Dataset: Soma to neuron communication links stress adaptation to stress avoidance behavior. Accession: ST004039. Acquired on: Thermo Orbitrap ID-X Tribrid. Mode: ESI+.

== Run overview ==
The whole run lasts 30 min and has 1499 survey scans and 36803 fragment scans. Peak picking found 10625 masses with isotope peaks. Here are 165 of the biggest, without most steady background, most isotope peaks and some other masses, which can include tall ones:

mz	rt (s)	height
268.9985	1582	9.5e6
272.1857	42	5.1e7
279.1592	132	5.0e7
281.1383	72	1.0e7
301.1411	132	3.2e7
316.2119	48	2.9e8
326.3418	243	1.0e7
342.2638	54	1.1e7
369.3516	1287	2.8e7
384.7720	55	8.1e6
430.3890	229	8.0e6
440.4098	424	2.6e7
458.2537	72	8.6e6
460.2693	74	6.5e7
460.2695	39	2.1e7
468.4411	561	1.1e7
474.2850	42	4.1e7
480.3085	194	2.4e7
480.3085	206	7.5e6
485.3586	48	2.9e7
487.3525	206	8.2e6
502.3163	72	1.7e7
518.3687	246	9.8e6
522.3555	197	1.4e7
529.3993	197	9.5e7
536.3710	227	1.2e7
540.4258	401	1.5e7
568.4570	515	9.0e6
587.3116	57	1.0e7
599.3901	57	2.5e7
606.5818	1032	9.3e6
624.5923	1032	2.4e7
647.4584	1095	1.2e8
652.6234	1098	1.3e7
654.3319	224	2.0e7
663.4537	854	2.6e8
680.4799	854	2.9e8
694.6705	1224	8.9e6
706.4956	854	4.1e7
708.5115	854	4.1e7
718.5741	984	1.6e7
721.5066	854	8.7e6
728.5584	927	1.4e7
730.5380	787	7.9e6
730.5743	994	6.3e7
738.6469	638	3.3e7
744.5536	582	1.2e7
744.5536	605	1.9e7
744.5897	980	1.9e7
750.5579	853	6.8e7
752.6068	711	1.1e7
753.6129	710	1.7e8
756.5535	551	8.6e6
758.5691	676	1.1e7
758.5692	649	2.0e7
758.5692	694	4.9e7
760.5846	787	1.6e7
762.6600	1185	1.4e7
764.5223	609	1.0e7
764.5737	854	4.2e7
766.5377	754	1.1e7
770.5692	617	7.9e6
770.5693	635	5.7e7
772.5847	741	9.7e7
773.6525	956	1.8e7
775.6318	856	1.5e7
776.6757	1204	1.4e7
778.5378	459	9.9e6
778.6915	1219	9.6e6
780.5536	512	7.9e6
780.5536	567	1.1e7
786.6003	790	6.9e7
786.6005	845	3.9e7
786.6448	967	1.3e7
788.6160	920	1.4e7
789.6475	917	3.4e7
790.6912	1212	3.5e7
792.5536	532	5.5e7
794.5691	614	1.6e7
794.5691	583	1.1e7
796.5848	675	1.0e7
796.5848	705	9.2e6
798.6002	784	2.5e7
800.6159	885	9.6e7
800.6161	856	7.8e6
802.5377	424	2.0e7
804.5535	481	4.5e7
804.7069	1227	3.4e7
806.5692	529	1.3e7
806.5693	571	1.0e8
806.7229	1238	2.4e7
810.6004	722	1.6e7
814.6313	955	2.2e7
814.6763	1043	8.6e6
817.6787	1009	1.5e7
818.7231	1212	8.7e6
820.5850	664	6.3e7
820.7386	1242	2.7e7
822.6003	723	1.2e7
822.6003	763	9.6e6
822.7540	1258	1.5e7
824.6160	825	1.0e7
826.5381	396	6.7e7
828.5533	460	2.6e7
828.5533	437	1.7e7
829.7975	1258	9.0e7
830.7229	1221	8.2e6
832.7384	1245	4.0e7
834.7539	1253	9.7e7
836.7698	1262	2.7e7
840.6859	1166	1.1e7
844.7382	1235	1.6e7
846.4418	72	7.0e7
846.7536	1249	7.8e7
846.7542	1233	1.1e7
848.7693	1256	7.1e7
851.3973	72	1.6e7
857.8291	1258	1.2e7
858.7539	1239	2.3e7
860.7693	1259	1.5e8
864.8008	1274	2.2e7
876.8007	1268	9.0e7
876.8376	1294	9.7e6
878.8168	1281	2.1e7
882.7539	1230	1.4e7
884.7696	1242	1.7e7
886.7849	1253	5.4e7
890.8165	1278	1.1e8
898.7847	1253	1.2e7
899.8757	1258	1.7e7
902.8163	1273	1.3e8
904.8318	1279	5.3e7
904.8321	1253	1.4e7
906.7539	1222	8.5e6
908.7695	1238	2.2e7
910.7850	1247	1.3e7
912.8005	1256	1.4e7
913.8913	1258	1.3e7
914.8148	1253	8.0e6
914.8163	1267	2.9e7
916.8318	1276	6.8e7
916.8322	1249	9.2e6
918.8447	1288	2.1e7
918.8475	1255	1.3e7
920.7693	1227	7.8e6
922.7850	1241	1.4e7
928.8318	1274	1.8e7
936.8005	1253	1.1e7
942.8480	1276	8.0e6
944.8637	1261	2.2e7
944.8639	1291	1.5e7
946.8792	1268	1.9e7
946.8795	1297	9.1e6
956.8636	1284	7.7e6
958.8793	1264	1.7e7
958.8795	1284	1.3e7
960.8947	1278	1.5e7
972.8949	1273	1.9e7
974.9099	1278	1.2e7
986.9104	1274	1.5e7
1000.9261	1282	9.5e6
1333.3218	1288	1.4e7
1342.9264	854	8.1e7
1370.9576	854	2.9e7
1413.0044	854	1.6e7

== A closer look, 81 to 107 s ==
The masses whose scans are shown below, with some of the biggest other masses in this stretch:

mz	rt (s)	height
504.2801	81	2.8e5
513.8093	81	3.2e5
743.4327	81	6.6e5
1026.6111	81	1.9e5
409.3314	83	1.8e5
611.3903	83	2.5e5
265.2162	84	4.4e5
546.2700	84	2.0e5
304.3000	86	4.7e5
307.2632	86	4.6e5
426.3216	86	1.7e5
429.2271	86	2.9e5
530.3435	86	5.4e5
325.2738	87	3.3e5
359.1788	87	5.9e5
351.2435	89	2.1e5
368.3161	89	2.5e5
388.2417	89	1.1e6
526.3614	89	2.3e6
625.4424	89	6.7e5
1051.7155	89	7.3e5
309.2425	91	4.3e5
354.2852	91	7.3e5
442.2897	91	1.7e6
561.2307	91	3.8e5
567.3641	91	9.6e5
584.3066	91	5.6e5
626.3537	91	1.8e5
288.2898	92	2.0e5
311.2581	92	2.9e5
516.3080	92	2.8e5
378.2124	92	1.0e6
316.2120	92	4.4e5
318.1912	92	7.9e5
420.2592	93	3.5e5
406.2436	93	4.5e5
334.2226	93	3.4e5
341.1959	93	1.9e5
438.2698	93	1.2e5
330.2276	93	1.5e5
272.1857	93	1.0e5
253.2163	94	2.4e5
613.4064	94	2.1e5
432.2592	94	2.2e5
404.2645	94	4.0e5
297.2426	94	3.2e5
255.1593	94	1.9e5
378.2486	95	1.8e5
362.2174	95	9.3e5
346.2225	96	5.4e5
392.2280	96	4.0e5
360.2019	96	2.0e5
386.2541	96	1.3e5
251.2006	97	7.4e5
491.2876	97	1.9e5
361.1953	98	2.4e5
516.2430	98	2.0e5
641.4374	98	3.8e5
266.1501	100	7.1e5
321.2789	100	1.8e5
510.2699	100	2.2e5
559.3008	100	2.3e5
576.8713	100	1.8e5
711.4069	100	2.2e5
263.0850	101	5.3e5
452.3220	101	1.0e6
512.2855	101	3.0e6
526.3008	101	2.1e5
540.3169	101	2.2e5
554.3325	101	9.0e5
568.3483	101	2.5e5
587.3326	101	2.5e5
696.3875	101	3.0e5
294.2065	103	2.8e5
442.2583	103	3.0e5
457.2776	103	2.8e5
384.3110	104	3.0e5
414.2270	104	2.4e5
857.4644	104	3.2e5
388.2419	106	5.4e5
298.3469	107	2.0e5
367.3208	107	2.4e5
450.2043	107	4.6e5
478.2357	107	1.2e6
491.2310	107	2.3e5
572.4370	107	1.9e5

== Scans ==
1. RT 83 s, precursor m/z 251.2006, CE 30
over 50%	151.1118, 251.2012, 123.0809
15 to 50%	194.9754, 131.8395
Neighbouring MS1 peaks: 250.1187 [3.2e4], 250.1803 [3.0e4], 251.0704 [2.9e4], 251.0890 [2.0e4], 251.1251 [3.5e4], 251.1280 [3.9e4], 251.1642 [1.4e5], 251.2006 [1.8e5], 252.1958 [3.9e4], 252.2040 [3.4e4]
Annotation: Composition C16H27O2+; not identified further. Estimated probability 0.95.
Fragment ions:
- 251.2012 C16H27O2+ (precursor)
- 151.1118 C10H15O+
- 123.0809 C8H11O+

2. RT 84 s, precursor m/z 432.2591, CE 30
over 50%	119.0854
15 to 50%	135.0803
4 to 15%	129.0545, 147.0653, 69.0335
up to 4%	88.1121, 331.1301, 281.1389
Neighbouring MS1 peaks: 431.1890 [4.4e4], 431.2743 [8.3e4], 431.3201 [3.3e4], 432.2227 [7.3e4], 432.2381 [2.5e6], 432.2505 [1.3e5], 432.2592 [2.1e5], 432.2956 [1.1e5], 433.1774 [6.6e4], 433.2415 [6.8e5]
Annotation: Ion formula probably C21H38NO8+. The call may need more than this one scan. Estimated probability 0.61. The spectrum may be mixed.
Fragment ions:
- 147.0653 C6H11O4+
- 135.0803 C9H11O+
- 129.0545 C6H9O3+
- 119.0854 C9H11+
- 69.0335 C4H5O+

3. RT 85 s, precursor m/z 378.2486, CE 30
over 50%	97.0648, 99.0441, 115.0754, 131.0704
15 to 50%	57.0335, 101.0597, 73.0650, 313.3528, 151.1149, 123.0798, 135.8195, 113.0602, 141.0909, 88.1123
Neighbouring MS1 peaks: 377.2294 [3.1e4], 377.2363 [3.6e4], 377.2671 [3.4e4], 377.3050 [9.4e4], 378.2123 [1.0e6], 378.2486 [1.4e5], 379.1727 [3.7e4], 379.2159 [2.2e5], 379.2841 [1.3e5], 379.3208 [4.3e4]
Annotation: Composition C18H36NO7+; not identified further. Estimated probability 0.98.
Fragment ions:
- 141.0909 C8H13O2+
- 131.0704 C6H11O3+
- 123.0798 C8H11O+
- 115.0754 C6H11O2+
- 113.0602 C6H9O2+
- 101.0597 C5H9O2+
- 99.0441 C5H7O2+
- 97.0648 C6H9O+
- 73.0650 C4H9O+
- 57.0335 C3H5O+

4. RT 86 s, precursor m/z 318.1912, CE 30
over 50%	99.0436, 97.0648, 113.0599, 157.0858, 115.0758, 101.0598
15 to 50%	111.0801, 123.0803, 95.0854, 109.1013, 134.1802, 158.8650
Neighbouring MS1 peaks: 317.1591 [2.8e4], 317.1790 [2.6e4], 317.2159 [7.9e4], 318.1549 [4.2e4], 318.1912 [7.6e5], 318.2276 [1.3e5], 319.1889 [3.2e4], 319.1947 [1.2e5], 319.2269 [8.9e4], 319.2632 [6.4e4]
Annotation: Ion formula probably C15H28NO6+. Estimated probability 0.87.
Fragment ions:
- 157.0858 C8H13O3+
- 123.0803 C8H11O+
- 115.0758 C6H11O2+
- 113.0599 C6H9O2+
- 111.0801 C7H11O+
- 109.1013 C8H13+
- 101.0598 C5H9O2+
- 99.0436 C5H7O2+
- 97.0648 C6H9O+
- 95.0854 C7H11+

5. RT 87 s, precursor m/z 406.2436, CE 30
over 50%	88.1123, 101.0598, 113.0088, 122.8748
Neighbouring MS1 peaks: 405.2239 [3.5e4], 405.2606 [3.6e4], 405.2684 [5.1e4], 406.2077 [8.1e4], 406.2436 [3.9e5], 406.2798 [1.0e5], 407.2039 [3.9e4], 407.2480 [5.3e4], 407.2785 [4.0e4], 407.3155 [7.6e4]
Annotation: Ion formula probably C19H36NO8+. This scan alone may not settle the call. Estimated probability 0.83.
Fragment ions:
- 101.0598 C5H9O2+
- 88.1123 C5H14N+

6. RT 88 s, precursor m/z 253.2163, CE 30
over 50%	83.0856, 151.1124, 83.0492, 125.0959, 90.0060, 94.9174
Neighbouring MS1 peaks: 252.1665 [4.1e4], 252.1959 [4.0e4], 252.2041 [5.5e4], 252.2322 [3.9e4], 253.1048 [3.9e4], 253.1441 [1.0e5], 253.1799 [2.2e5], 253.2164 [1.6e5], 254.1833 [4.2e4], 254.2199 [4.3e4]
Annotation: Ion formula probably C16H29O2+. Estimated probability 0.80. The spectrum may be mixed.
Candidates for C16H28O2 [M+H]+, with the chance of each:
- 3-(3,5-dimethylcyclohexyl)oxy-2,2-diethylcyclobutan-1-one, CCC1(CC)C(=O)CC1OC1CC(C)CC(C)C1, p=0.10
- 3-(3,4-dimethylcyclohexyl)oxy-2,2-diethylcyclobutan-1-one, CCC1(CC)C(=O)CC1OC1CCC(C)C(C)C1, p=0.04
- 2,2-diethyl-3-(2-ethylcyclohexyl)oxycyclobutan-1-one, CCC1CCCCC1OC1CC(=O)C1(CC)CC, p=0.03
- not listed, p=0.83
Fragment ions:
- 151.1124 C10H15O+
- 125.0959 C8H13O+
- 83.0856 C6H11+
- 83.0492 C5H7O+

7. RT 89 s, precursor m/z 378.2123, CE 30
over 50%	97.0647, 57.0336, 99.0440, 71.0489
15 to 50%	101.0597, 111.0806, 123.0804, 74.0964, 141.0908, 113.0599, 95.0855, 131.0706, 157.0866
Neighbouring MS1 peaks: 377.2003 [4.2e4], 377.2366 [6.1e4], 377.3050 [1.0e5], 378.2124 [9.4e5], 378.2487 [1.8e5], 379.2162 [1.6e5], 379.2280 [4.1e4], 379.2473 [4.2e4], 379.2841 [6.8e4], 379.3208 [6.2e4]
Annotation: Composition C17H32NO8+; not identified further. Estimated probability 0.98.
Fragment ions:
- 157.0866 C8H13O3+
- 141.0908 C8H13O2+
- 131.0706 C6H11O3+
- 123.0804 C8H11O+
- 113.0599 C6H9O2+
- 111.0806 C7H11O+
- 101.0597 C5H9O2+
- 99.0440 C5H7O2+
- 97.0647 C6H9O+
- 95.0855 C7H11+
- 71.0489 C4H7O+
- 57.0336 C3H5O+

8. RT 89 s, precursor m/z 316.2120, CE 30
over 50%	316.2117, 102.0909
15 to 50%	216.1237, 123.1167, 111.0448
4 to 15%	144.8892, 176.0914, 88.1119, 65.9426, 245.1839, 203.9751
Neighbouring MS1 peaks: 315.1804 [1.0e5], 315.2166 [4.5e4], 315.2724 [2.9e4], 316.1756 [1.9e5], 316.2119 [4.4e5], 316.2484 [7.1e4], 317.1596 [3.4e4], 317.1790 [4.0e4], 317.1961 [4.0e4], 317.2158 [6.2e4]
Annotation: Tentatively COC(=O)CCC(=O)OCCN1C(C)(C)CC(O)CC1(C)C (C16H29NO5, [M+H]+). Estimated probability 0.60.
Candidates for C16H29NO5 [M+H]+, with the chance of each:
- COC(=O)CCC(=O)OCCN1C(C)(C)CC(O)CC1(C)C, p=0.60
- not listed, p=0.40
Fragment ions:
- 316.2117 C16H30NO5+ (precursor)
- 176.0914 C7H14NO4+
- 123.1167 C9H15+
- 111.0448 C6H7O2+
- 102.0909 C5H12NO+
- 88.1119 C5H14N+

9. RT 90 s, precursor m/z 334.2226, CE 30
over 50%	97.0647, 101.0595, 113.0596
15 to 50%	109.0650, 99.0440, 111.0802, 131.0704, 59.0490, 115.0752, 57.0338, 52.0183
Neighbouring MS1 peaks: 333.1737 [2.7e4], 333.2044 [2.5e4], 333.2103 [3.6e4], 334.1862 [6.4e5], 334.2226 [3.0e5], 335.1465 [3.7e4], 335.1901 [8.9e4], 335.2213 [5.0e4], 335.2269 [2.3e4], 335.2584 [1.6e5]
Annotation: Composition C16H32NO6+; not identified further. Estimated probability 0.96.
Fragment ions:
- 131.0704 C6H11O3+
- 115.0752 C6H11O2+
- 113.0596 C6H9O2+
- 111.0802 C7H11O+
- 109.0650 C7H9O+
- 101.0595 C5H9O2+
- 99.0440 C5H7O2+
- 97.0647 C6H9O+
- 59.0490 C3H7O+
- 57.0338 C3H5O+

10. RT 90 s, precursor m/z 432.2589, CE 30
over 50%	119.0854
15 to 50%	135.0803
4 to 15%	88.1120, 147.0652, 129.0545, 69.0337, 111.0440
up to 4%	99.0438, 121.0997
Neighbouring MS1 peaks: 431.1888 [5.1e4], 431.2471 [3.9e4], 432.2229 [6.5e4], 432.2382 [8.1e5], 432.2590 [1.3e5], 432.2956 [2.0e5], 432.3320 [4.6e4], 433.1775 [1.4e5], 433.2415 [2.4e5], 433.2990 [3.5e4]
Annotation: Ion formula probably C21H38NO8+. The call may need more than this one scan. Estimated probability 0.56. The spectrum may be mixed.
Fragment ions:
- 147.0652 C6H11O4+
- 135.0803 C9H11O+
- 129.0545 C6H9O3+
- 119.0854 C9H11+
- 111.0440 C6H7O2+
- 69.0337 C4H5O+

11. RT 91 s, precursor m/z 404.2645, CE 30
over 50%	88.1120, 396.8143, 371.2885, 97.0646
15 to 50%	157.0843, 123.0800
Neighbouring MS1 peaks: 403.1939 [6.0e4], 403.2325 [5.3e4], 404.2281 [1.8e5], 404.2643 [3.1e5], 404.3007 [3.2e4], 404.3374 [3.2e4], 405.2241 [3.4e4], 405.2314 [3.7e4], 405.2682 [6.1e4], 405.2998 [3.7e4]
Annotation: Ion formula probably C20H38NO7+. This scan alone may not settle the call. Estimated probability 0.87.
Fragment ions:
- 123.0800 C8H11O+
- 97.0646 C6H9O+
- 88.1120 C5H14N+

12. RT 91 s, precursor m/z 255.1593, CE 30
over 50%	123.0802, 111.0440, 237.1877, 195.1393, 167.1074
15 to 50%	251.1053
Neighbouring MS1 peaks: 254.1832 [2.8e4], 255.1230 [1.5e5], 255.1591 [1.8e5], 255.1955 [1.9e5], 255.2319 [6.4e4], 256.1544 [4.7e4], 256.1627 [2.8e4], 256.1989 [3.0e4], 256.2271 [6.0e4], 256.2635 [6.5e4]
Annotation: Ion formula probably C14H23O4+. This scan alone may not settle the call. Estimated probability 0.76. The spectrum may be mixed.
Fragment ions:
- 167.1074 C10H15O2+
- 123.0802 C8H11O+
- 111.0440 C6H7O2+

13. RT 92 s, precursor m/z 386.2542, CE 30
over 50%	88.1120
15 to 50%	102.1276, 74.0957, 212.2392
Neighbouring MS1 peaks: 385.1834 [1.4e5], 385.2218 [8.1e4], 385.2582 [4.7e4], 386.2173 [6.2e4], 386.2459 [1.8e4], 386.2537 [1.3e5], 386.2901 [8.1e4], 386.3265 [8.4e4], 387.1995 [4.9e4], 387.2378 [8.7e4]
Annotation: Ion formula probably C20H36NO6+. Estimated probability 0.62. The spectrum may be mixed.
Fragment ions:
- 102.1276 C6H16N+
- 88.1120 C5H14N+
- 74.0957 C4H12N+

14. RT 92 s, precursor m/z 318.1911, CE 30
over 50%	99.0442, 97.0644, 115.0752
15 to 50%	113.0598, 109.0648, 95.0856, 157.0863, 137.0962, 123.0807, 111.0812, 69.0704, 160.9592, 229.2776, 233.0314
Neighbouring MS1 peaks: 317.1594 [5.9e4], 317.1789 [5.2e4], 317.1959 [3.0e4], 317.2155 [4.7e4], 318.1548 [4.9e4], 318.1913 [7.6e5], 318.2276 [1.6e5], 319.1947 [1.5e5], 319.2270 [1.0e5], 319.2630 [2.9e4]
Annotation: Ion formula probably C15H28NO6+. Estimated probability 0.87.
Fragment ions:
- 157.0863 C8H13O3+
- 137.0962 C9H13O+
- 123.0807 C8H11O+
- 115.0752 C6H11O2+
- 113.0598 C6H9O2+
- 111.0812 C7H11O+
- 109.0648 C7H9O+
- 99.0442 C5H7O2+
- 97.0644 C6H9O+
- 95.0856 C7H11+
- 69.0704 C5H9+

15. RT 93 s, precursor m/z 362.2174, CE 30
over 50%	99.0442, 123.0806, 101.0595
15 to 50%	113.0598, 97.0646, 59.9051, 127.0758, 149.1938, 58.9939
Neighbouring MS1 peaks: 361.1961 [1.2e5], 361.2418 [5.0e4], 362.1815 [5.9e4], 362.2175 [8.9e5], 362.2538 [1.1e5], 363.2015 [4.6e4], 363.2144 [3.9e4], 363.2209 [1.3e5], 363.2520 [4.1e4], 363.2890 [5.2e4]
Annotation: Likely formula C17H28O7 ([M+NH4]+, ion C17H32NO7+). This scan alone may not settle the call. Estimated probability 0.75.
Fragment ions:
- 127.0758 C7H11O2+
- 123.0806 C8H11O+
- 113.0598 C6H9O2+
- 101.0595 C5H9O2+
- 99.0442 C5H7O2+
- 97.0646 C6H9O+

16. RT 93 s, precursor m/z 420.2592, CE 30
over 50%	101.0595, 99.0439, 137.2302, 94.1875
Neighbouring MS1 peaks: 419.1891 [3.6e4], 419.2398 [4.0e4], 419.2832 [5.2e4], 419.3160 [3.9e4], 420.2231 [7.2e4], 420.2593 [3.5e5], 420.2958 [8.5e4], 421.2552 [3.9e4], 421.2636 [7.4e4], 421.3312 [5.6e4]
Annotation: Composition C20H38NO8+; not identified further. Estimated probability 0.94.
Fragment ions:
- 101.0595 C5H9O2+
- 99.0439 C5H7O2+

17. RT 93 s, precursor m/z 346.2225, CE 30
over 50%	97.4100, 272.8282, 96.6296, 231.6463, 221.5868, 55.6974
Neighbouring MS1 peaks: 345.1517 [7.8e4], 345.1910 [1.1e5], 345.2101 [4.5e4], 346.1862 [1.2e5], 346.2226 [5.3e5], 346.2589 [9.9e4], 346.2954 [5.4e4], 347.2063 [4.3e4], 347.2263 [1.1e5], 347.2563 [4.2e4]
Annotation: Ion formula probably C17H32NO6+. This scan alone may not settle the call. Some main peaks are unassigned, so the spectrum may be mixed.

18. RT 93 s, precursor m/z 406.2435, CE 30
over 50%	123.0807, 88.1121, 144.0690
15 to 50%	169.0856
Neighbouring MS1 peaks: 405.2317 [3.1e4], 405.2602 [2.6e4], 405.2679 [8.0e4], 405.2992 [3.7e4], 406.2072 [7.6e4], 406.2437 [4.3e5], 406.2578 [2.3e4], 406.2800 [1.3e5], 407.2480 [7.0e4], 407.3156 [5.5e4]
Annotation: Ion formula probably C19H36NO8+. This scan alone may not settle the call. Estimated probability 0.83.
Fragment ions:
- 169.0856 C9H13O3+
- 123.0807 C8H11O+
- 88.1121 C5H14N+

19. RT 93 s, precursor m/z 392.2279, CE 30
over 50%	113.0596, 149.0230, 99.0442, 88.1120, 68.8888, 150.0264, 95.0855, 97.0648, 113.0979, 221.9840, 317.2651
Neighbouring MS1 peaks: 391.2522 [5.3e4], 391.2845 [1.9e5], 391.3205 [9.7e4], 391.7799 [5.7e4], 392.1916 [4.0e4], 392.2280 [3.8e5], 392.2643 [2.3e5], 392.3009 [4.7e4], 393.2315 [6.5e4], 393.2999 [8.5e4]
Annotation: Ion formula probably C18H34NO8+. This scan alone may not settle the call. Estimated probability 0.79. The spectrum may be mixed.
Fragment ions:
- 149.0230 C8H5O3+
- 113.0596 C6H9O2+
- 99.0442 C5H7O2+
- 97.0648 C6H9O+
- 95.0855 C7H11+
- 88.1120 C5H14N+

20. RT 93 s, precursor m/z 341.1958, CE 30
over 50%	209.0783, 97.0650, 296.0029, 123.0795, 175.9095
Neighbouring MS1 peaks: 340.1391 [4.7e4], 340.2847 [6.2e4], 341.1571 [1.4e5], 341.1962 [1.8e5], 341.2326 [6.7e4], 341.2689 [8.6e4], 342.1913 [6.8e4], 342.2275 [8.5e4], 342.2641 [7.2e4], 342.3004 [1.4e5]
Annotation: Ion formula probably C18H29O6+. This scan alone may not settle the call. The spectrum may be mixed.

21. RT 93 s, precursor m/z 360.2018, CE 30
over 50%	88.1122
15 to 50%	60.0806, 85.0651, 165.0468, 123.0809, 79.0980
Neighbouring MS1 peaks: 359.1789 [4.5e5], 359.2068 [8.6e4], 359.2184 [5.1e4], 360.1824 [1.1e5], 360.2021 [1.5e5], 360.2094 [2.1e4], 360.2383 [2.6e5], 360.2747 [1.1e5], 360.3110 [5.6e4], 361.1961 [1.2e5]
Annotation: Ion formula probably C17H30NO7+. This scan alone may not settle the call. Estimated probability 0.88. The spectrum may be mixed.
Fragment ions:
- 123.0809 C8H11O+
- 88.1122 C5H14N+
- 85.0651 C5H9O+
- 60.0806 C3H10N+

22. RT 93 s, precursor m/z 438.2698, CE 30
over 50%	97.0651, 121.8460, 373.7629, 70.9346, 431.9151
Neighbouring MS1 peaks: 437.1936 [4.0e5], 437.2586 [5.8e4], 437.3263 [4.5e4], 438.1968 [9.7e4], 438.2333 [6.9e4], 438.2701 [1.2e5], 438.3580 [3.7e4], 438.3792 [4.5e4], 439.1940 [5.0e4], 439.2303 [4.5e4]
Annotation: Ion formula probably C20H40NO9+. Another ion of the same compound would help confirm this. The spectrum may be mixed.

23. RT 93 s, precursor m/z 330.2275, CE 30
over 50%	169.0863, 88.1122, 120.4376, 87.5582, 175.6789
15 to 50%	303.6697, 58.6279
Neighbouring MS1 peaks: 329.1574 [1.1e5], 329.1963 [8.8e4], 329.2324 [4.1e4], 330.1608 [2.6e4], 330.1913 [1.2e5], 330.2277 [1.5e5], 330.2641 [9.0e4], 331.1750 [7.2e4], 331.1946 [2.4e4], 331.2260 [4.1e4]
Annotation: Composition C17H32NO5+; not identified further. Some main peaks are unassigned, so the spectrum may be mixed. The spectrum may be mixed.

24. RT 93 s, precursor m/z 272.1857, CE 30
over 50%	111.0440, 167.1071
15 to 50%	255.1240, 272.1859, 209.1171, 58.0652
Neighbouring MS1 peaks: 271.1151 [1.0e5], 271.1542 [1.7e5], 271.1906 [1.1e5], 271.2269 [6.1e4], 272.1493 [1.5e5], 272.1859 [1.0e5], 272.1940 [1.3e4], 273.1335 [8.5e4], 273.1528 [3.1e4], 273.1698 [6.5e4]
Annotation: Ion formula probably C14H26NO4+. Estimated probability 0.56. The spectrum may be mixed.
Fragment ions:
- 272.1859 C14H26NO4+ (precursor)
- 209.1171 C12H17O3+
- 167.1071 C10H15O2+
- 111.0440 C6H7O2+

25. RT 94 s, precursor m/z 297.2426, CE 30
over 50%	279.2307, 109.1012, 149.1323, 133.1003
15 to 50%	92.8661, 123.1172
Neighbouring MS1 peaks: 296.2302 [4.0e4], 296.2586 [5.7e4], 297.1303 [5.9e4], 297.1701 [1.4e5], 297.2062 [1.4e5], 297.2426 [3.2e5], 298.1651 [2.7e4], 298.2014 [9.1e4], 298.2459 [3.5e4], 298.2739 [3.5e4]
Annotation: Composition C18H33O3+; not identified further. Estimated probability 0.95.
Fragment ions:
- 279.2307 C18H31O2+
- 149.1323 C11H17+
- 133.1003 C10H13+
- 123.1172 C9H15+
- 109.1012 C8H13+

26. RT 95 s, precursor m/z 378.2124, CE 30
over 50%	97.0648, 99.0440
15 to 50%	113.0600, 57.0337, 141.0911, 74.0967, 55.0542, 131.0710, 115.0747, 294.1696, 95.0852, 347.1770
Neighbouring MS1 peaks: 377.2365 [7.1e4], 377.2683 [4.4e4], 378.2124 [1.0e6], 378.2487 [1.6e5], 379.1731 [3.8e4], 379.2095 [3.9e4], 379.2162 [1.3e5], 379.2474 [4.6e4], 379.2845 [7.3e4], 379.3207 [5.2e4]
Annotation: Composition C17H32NO8+; not identified further. This scan alone may not settle the call. Estimated probability 0.96.
Fragment ions:
- 294.1696 C16H24NO4+
- 141.0911 C8H13O2+
- 131.0710 C6H11O3+
- 115.0747 C6H11O2+
- 113.0600 C6H9O2+
- 99.0440 C5H7O2+
- 97.0648 C6H9O+
- 95.0852 C7H11+
- 57.0337 C3H5O+
- 55.0542 C4H7+

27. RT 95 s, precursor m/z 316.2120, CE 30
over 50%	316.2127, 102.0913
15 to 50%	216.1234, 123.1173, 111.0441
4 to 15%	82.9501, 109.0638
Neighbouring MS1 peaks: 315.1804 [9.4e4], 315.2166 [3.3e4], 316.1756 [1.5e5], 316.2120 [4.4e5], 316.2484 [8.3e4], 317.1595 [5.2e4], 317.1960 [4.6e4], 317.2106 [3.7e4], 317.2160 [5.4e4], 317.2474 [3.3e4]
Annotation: Ion formula probably C16H30NO5+. Estimated probability 0.59.
Candidates for C16H29NO5 [M+H]+, with the chance of each:
- COC(=O)CCC(=O)OCCN1C(C)(C)CC(O)CC1(C)C, p=0.39
- not listed, p=0.61
Fragment ions:
- 316.2127 C16H30NO5+ (precursor)
- 216.1234 C10H18NO4+
- 123.1173 C9H15+
- 111.0441 C6H7O2+
- 109.0638 C7H9O+
- 102.0913 C5H12NO+

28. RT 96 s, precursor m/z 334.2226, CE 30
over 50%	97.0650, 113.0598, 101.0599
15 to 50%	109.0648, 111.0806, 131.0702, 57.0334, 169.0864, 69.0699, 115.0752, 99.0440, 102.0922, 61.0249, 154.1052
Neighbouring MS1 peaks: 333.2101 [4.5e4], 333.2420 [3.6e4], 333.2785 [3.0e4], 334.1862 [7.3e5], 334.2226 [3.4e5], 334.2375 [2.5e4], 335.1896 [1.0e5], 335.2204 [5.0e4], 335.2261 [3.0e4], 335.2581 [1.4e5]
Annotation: Composition C16H32NO6+; not identified further. Estimated probability 0.96.
Fragment ions:
- 169.0864 C9H13O3+
- 131.0702 C6H11O3+
- 115.0752 C6H11O2+
- 113.0598 C6H9O2+
- 111.0806 C7H11O+
- 109.0648 C7H9O+
- 101.0599 C5H9O2+
- 99.0440 C5H7O2+
- 97.0650 C6H9O+
- 69.0699 C5H9+
- 57.0334 C3H5O+

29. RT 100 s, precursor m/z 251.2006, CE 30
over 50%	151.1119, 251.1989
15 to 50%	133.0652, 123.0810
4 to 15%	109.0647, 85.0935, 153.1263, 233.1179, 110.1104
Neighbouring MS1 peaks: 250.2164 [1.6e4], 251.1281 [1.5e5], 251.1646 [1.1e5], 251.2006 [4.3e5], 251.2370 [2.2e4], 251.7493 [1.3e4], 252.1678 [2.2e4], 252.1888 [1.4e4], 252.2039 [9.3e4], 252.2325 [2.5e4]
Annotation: Composition C16H27O2+; not identified further. Estimated probability 0.95.
Fragment ions:
- 251.1989 C16H27O2+ (precursor)
- 153.1263 C10H17O+
- 151.1119 C10H15O+
- 133.0652 C9H9O+
- 123.0810 C8H11O+
- 109.0647 C7H9O+

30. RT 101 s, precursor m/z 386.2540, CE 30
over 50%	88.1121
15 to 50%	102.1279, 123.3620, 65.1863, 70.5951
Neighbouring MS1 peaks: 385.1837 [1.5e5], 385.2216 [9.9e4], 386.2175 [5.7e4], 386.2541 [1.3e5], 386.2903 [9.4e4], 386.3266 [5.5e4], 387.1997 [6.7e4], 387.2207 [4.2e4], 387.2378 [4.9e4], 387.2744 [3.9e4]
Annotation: Ion formula probably C20H36NO6+. This scan alone may not settle the call. Estimated probability 0.80. The spectrum may be mixed.
Fragment ions:
- 102.1279 C6H16N+
- 88.1121 C5H14N+

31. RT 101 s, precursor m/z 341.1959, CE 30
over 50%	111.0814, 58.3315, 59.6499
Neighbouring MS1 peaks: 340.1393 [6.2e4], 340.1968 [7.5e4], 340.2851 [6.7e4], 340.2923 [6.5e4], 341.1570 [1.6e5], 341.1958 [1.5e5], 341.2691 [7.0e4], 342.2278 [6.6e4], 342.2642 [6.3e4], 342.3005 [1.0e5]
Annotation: Ion formula probably C18H29O6+. This scan alone may not settle the call. The spectrum may be mixed.

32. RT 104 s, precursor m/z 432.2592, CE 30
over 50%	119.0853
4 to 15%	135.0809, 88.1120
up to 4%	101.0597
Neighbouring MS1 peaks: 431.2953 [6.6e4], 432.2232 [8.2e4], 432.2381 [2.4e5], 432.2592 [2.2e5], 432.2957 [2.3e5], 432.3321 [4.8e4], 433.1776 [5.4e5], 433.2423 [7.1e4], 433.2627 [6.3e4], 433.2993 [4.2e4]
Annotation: Ion formula probably C21H38NO8+. The call may need more than this one scan. Estimated probability 0.54. The spectrum may be mixed.
Fragment ions:
- 135.0809 C9H11O+
- 119.0853 C9H11+

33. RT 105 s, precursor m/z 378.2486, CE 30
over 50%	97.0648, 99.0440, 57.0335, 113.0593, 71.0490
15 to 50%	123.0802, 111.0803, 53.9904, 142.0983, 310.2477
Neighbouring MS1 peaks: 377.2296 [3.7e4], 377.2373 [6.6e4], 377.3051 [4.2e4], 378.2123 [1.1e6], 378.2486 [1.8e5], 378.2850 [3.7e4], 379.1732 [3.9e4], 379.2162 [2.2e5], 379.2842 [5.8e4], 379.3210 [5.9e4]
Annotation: Likely formula C18H32O7 ([M+NH4]+, ion C18H36NO7+). Estimated probability 0.71. The spectrum may be mixed.
Fragment ions:
- 123.0802 C8H11O+
- 113.0593 C6H9O2+
- 111.0803 C7H11O+
- 99.0440 C5H7O2+
- 97.0648 C6H9O+
- 71.0490 C4H7O+
- 57.0335 C3H5O+

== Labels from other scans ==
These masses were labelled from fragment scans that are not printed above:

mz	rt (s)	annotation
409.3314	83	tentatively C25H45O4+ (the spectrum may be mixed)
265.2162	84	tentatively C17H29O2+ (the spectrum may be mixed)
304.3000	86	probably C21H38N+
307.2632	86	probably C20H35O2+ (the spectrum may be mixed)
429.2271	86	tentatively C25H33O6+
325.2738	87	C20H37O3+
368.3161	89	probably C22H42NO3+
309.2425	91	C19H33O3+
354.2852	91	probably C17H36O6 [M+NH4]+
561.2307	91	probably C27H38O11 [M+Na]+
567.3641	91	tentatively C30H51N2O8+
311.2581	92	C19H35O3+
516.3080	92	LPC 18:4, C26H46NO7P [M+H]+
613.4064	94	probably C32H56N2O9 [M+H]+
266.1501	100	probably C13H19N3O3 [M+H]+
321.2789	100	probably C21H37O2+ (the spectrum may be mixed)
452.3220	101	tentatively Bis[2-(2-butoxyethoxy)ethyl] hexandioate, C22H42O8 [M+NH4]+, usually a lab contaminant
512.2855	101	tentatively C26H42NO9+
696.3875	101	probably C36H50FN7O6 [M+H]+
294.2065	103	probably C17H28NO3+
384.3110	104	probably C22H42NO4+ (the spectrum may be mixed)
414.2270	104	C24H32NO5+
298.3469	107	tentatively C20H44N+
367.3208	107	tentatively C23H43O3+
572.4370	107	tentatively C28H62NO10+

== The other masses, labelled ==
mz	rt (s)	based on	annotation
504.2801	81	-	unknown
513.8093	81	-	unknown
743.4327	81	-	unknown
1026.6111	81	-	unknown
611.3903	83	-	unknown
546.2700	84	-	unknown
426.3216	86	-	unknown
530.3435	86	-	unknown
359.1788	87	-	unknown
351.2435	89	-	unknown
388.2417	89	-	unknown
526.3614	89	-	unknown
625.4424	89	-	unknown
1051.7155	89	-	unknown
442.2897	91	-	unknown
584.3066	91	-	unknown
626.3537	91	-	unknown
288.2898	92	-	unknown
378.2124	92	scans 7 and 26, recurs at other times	C17H32NO8+ (perhaps background, or a peak's tail)
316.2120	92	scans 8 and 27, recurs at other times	tentatively COC(=O)CCC(=O)OCCN1C(C)(C)CC(O)CC1(C)C, C16H29NO5 [M+H]+, usually a lab contaminant (perhaps background, or a peak's tail)
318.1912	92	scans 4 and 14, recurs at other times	tentatively C15H28NO6+ (perhaps background, or a peak's tail)
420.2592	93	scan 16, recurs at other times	C20H38NO8+ (perhaps background, or a peak's tail)
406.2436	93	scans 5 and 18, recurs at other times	tentatively C19H36NO8+ (perhaps background, or a peak's tail)
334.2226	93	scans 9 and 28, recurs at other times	C16H32NO6+ (perhaps background, or a peak's tail)
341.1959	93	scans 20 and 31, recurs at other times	tentatively C18H29O6+ (the spectrum may be mixed) (perhaps background, or a peak's tail)
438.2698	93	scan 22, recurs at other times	tentatively C20H40NO9+ (the spectrum may be mixed) (perhaps background, or a peak's tail)
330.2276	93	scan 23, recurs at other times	probably C17H32NO5+ (the spectrum may be mixed) (perhaps background, or a peak's tail)
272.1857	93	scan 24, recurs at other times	tentatively C14H26NO4+ (the spectrum may be mixed) (perhaps background, or a peak's tail)
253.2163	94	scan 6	tentatively C16H29O2+ (the spectrum may be mixed)
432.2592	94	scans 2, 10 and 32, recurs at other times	tentatively C21H38NO8+ (the spectrum may be mixed) (perhaps background, or a peak's tail)
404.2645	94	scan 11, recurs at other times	tentatively C20H38NO7+ (perhaps background, or a peak's tail)
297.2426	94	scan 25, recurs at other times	C18H33O3+ (perhaps background, or a peak's tail)
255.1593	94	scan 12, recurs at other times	tentatively C14H23O4+ (the spectrum may be mixed) (perhaps background, or a peak's tail)
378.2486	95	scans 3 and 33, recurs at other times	probably C18H32O7 [M+NH4]+ (the spectrum may be mixed) (perhaps background, or a peak's tail)
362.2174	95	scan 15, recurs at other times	probably C17H28O7 [M+NH4]+ (perhaps background, or a peak's tail)
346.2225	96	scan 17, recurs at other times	tentatively C17H32NO6+ (the spectrum may be mixed) (perhaps background, or a peak's tail)
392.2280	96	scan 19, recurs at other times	tentatively C18H34NO8+ (the spectrum may be mixed) (perhaps background, or a peak's tail)
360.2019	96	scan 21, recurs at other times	tentatively C17H30NO7+ (the spectrum may be mixed) (perhaps background, or a peak's tail)
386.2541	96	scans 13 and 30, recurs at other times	tentatively C20H36NO6+ (the spectrum may be mixed) (perhaps background, or a peak's tail)
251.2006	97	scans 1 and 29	C16H27O2+
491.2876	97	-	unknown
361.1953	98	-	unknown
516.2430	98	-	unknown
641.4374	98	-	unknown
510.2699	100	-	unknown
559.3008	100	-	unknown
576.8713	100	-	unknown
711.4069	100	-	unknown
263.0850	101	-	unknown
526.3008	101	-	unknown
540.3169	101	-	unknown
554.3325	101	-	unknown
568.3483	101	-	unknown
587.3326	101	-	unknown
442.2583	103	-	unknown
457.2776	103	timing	probably [M+Na]+ of the molecule that gives 452.3220 (tentatively Bis[2-(2-butoxyethoxy)ethyl] hexandioate), usually a lab contaminant
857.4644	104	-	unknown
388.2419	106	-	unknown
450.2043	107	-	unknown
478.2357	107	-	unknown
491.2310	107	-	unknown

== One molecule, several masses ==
- At 101 s, 2 masses probably come from one molecule, tentatively Bis[2-(2-butoxyethoxy)ethyl] hexandioate (C22H42O8), usually a lab contaminant: 452.3220 [M+NH4]+ and 457.2776 [M+Na]+.